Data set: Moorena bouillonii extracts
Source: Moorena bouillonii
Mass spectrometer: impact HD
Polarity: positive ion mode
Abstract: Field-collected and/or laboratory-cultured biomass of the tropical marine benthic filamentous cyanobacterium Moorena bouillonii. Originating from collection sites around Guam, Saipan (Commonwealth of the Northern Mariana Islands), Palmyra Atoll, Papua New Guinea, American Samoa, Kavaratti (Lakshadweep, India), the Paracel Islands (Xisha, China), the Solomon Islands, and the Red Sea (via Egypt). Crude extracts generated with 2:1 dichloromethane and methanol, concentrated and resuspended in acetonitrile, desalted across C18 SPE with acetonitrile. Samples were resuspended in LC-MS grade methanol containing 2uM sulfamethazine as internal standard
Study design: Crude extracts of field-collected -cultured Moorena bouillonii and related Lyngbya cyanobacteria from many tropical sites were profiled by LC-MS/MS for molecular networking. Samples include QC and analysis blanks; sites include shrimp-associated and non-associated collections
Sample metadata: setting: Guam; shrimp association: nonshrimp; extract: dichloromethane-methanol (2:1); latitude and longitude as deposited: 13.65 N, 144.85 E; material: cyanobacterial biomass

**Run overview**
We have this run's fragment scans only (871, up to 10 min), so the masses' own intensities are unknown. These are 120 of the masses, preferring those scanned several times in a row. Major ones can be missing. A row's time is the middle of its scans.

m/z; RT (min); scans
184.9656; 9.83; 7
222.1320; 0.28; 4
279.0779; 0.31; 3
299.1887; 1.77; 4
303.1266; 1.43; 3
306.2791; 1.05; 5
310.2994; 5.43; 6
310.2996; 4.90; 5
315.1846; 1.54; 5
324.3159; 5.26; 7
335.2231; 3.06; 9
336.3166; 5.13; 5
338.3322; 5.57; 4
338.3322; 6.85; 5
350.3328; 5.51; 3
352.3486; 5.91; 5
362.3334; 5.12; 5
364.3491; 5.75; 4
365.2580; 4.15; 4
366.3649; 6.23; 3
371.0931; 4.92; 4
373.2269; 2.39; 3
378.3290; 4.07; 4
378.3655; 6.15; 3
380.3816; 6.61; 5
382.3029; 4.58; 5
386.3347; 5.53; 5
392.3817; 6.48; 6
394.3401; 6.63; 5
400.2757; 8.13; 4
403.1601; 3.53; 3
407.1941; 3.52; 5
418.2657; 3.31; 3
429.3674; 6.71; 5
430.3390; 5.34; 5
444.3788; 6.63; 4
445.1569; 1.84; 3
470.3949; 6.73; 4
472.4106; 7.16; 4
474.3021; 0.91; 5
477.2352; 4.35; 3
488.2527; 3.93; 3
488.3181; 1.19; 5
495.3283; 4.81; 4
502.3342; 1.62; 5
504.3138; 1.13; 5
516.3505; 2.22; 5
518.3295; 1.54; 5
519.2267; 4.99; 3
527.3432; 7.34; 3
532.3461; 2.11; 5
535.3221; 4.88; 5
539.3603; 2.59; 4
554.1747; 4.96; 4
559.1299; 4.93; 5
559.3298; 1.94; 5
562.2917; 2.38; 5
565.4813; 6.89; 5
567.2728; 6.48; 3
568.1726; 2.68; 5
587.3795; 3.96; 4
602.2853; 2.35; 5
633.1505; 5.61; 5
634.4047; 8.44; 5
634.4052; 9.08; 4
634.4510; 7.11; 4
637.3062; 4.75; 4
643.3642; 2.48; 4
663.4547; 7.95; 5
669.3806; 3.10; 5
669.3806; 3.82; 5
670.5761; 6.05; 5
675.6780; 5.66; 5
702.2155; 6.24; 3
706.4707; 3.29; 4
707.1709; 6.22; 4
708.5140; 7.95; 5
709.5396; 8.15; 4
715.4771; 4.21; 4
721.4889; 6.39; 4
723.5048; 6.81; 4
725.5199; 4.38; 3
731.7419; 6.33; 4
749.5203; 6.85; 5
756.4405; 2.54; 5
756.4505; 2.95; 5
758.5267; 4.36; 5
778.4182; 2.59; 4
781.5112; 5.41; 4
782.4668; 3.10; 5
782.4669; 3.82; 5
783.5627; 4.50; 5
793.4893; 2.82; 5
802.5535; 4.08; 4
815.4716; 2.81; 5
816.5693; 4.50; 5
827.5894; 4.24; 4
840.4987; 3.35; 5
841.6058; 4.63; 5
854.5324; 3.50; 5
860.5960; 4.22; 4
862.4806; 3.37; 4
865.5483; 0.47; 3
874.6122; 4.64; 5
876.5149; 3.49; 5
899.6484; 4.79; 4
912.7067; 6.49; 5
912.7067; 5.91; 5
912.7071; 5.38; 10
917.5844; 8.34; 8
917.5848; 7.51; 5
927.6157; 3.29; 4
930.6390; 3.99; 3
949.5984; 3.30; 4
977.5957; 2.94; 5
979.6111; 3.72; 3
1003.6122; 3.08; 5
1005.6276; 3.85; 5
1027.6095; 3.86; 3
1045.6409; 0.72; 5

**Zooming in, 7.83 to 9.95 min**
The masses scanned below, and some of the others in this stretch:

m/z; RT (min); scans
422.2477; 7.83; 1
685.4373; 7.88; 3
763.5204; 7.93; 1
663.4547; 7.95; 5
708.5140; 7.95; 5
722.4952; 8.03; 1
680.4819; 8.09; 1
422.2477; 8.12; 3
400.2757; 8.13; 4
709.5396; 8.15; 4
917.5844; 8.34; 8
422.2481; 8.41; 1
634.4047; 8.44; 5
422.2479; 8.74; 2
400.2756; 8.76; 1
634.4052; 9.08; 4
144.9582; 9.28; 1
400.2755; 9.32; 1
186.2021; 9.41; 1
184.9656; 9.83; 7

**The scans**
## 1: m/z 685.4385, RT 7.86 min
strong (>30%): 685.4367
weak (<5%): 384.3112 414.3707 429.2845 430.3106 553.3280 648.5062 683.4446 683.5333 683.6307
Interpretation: Ion formula probably C42H63NaO4P+. Another ion of the same compound would help confirm this.

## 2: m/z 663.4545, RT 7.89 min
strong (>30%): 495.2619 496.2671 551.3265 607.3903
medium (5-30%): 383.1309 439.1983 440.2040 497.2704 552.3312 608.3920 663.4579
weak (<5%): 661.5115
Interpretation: Composition C42H64O4P+; not identified further. This scan alone may not settle the call.

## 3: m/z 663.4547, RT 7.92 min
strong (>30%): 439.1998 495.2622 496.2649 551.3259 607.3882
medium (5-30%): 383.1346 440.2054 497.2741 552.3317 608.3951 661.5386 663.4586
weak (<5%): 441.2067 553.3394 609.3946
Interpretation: Composition C42H64O4P+; not identified further. This scan alone may not settle the call.

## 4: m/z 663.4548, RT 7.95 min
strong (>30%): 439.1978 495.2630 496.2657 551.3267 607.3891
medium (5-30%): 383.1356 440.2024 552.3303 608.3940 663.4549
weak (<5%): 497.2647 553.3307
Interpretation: Putatively Tris(2,4-di-tert-butylphenyl)phosphate (C42H63O4P, [M+H]+): CC(C)(C)c1ccc(OP(=O)(Oc2ccc(C(C)(C)C)cc2C(C)(C)C)Oc2ccc(C(C)(C)C)cc2C(C)(C)C)c(C(C)(C)C)c1 No standard was run, so an isomer is possible.
Annotated peaks: m/z 551.3267 C34H48O4P+ | m/z 607.3891 C38H56O4P+ (loss of C4H8) | m/z 663.4549 C42H64O4P+ (precursor)

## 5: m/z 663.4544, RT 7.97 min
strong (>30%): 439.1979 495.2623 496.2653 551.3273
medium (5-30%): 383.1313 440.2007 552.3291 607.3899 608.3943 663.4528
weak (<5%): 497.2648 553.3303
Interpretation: Composition C42H64O4P+; not identified further. This scan alone may not settle the call.

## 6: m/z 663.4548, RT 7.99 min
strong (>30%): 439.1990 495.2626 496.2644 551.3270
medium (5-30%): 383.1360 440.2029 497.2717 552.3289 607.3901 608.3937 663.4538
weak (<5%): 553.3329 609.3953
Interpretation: [M+H]+, C42H63O4P, CC(C)(C)c1ccc(OP(=O)(Oc2ccc(C(C)(C)C)cc2C(C)(C)C)Oc2ccc(C(C)(C)C)cc2C(C)(C)C)c(C(C)(C)C)c1, Tris(2,4-di-tert-butylphenyl)phosphate [level 2]. Compound class: Organic acids and derivatives / Organic phosphoric acids and derivatives.
Annotated peaks: m/z 551.3270 C34H48O4P+ | m/z 607.3901 C38H56O4P+ (loss of C4H8) | m/z 663.4538 C42H64O4P+ (precursor)

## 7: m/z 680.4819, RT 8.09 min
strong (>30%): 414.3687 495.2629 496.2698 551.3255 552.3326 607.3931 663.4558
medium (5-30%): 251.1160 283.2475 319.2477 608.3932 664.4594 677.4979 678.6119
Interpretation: Likely Tris(2,4-di-tert-butylphenyl)phosphate, CC(C)(C)c1ccc(OP(=O)(Oc2ccc(C(C)(C)C)cc2C(C)(C)C)Oc2ccc(C(C)(C)C)cc2C(C)(C)C)c(C(C)(C)C)c1 (C42H63O4P, [M+NH4]+).

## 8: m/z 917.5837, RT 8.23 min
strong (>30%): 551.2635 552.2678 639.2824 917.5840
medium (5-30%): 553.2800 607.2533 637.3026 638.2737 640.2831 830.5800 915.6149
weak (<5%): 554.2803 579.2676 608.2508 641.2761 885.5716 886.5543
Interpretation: Ion formula probably C56H77N4O7+. Estimated probability 0.68.
Annotated peaks: m/z 551.2635 C33H35N4O4+ | m/z 553.2800 C33H37N4O4+ | m/z 554.2803 C37H36N3O2+ | m/z 607.2533 C35H35N4O6+ | m/z 637.3026 C37H41N4O6+ | m/z 639.2824 C36H39N4O7+ | m/z 830.5800 C54H76N3O4+ (loss of C2HNO3) | m/z 917.5840 C56H77N4O7+ (precursor)
Ranked candidates for C56H76N4O7 [M+H]+: 16% C=Cc1c(C)c2cc3nc(c4c5nc(cc6[nH]c(cc1[nH]2)c(C)c6CC)C(C)=C5C(=O)OC4(OC)C(=O)OC)C(CCC(=O)OCC=C(C)CCCC(C)CCCC(C)CCCC(C)C)C3C | 6% C=Cc1c2[nH]c(c1C)C=C1N=C(C(=C(O)C(=O)OC)C3=NC(=CC4=NC(=C2)C(C)=C4CC)C(C)=C3C(=O)OC)C(CCC(=O)OCC=C(C)CCCC(C)CCCC(C)CCCC(C)C)C1C | 78% not listed

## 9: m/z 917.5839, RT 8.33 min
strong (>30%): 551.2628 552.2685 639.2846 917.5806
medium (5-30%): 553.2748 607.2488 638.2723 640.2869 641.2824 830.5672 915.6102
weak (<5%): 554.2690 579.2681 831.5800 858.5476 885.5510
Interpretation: Ion formula probably C56H77N4O7+. Estimated probability 0.68.
Annotated peaks: m/z 551.2628 C30H37N3O7+• | m/z 554.2690 C38H36NO3+ | m/z 831.5800 C53H75N4O4+ (loss of C3H2O3) | m/z 885.5510 C55H73N4O6+ (loss of CH4O) | m/z 917.5806 C56H77N4O7+ (precursor)
Ranked candidates for C56H76N4O7 [M+H]+: 16% C=Cc1c(C)c2cc3nc(c4c5nc(cc6[nH]c(cc1[nH]2)c(C)c6CC)C(C)=C5C(=O)OC4(OC)C(=O)OC)C(CCC(=O)OCC=C(C)CCCC(C)CCCC(C)CCCC(C)C)C3C | 6% C=Cc1c2[nH]c(c1C)C=C1N=C(C(=C(O)C(=O)OC)C3=NC(=CC4=NC(=C2)C(C)=C4CC)C(C)=C3C(=O)OC)C(CCC(=O)OCC=C(C)CCCC(C)CCCC(C)CCCC(C)C)C1C | 78% not listed

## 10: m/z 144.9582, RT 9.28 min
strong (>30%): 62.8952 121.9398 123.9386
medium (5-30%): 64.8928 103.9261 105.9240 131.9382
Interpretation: Reads as inorganic or metal-containing ion. Estimated probability 0.80.

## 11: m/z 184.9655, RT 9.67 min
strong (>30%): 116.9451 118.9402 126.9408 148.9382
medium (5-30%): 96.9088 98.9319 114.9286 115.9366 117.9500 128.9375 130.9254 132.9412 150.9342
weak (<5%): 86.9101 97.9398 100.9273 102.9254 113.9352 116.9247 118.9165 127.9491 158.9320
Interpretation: Reads as inorganic or metal-containing ion. Estimated probability 0.80.

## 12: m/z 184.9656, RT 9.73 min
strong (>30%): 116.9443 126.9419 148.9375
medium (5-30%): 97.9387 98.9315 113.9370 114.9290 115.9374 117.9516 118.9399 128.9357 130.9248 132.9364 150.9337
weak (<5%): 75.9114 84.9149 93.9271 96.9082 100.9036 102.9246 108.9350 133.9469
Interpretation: Reads as inorganic or metal-containing ion. Estimated probability 0.80.

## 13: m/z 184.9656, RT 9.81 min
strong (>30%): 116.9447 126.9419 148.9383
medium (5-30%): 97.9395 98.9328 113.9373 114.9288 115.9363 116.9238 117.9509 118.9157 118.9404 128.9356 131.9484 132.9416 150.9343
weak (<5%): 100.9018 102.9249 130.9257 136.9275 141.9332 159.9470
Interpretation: Reads as inorganic or metal-containing ion. Estimated probability 0.80.

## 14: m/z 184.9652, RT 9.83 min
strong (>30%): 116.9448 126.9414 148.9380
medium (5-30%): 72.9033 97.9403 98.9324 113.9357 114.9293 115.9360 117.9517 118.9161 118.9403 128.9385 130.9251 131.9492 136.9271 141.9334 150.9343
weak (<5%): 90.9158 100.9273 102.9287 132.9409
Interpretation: Reads as inorganic or metal-containing ion. Estimated probability 0.80.

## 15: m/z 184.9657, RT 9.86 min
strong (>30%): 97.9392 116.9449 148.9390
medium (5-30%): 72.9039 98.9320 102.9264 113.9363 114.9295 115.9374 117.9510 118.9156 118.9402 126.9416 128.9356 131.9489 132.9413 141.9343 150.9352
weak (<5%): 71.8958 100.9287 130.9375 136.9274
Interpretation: Reads as inorganic or metal-containing ion. Estimated probability 0.80.

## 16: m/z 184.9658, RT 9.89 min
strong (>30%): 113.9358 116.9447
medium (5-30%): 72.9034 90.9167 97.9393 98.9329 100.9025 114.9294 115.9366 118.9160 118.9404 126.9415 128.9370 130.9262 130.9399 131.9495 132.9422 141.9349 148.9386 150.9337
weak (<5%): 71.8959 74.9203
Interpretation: Reads as inorganic or metal-containing ion. Estimated probability 0.80.

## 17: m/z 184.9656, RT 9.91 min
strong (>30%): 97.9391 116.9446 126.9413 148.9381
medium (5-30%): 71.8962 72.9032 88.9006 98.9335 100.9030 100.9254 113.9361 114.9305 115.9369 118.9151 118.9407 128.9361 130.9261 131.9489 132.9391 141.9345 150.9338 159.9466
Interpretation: Reads as inorganic or metal-containing ion. Estimated probability 0.80.

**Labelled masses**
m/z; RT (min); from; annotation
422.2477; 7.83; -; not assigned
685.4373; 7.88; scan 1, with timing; probably [M+Na]+ of the molecule that gives 663.4547 (putatively Tris(2,4-di-tert-butylphenyl)phosphate), usually a lab contaminant
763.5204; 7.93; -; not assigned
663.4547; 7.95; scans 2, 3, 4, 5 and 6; putatively Tris(2,4-di-tert-butylphenyl)phosphate, C42H63O4P [M+H]+, usually a lab contaminant
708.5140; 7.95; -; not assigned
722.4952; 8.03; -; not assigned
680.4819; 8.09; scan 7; likely Tris(2,4-di-tert-butylphenyl)phosphate, C42H63O4P [M+NH4]+, usually a lab contaminant
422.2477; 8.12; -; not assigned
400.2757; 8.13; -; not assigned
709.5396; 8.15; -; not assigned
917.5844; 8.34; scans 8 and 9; tentatively C56H77N4O7+
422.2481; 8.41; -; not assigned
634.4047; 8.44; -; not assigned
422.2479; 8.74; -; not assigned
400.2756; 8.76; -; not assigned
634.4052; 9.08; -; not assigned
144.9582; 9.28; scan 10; probably an inorganic or metal-containing ion
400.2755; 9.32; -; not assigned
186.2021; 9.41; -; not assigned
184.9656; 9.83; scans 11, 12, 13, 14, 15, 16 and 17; probably an inorganic or metal-containing ion

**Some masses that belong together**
- At 7.95 min, 2 masses probably come from one molecule, putatively Tris(2,4-di-tert-butylphenyl)phosphate (C42H63O4P), usually a lab contaminant: 663.4547 [M+H]+ and 685.4373 [M+Na]+.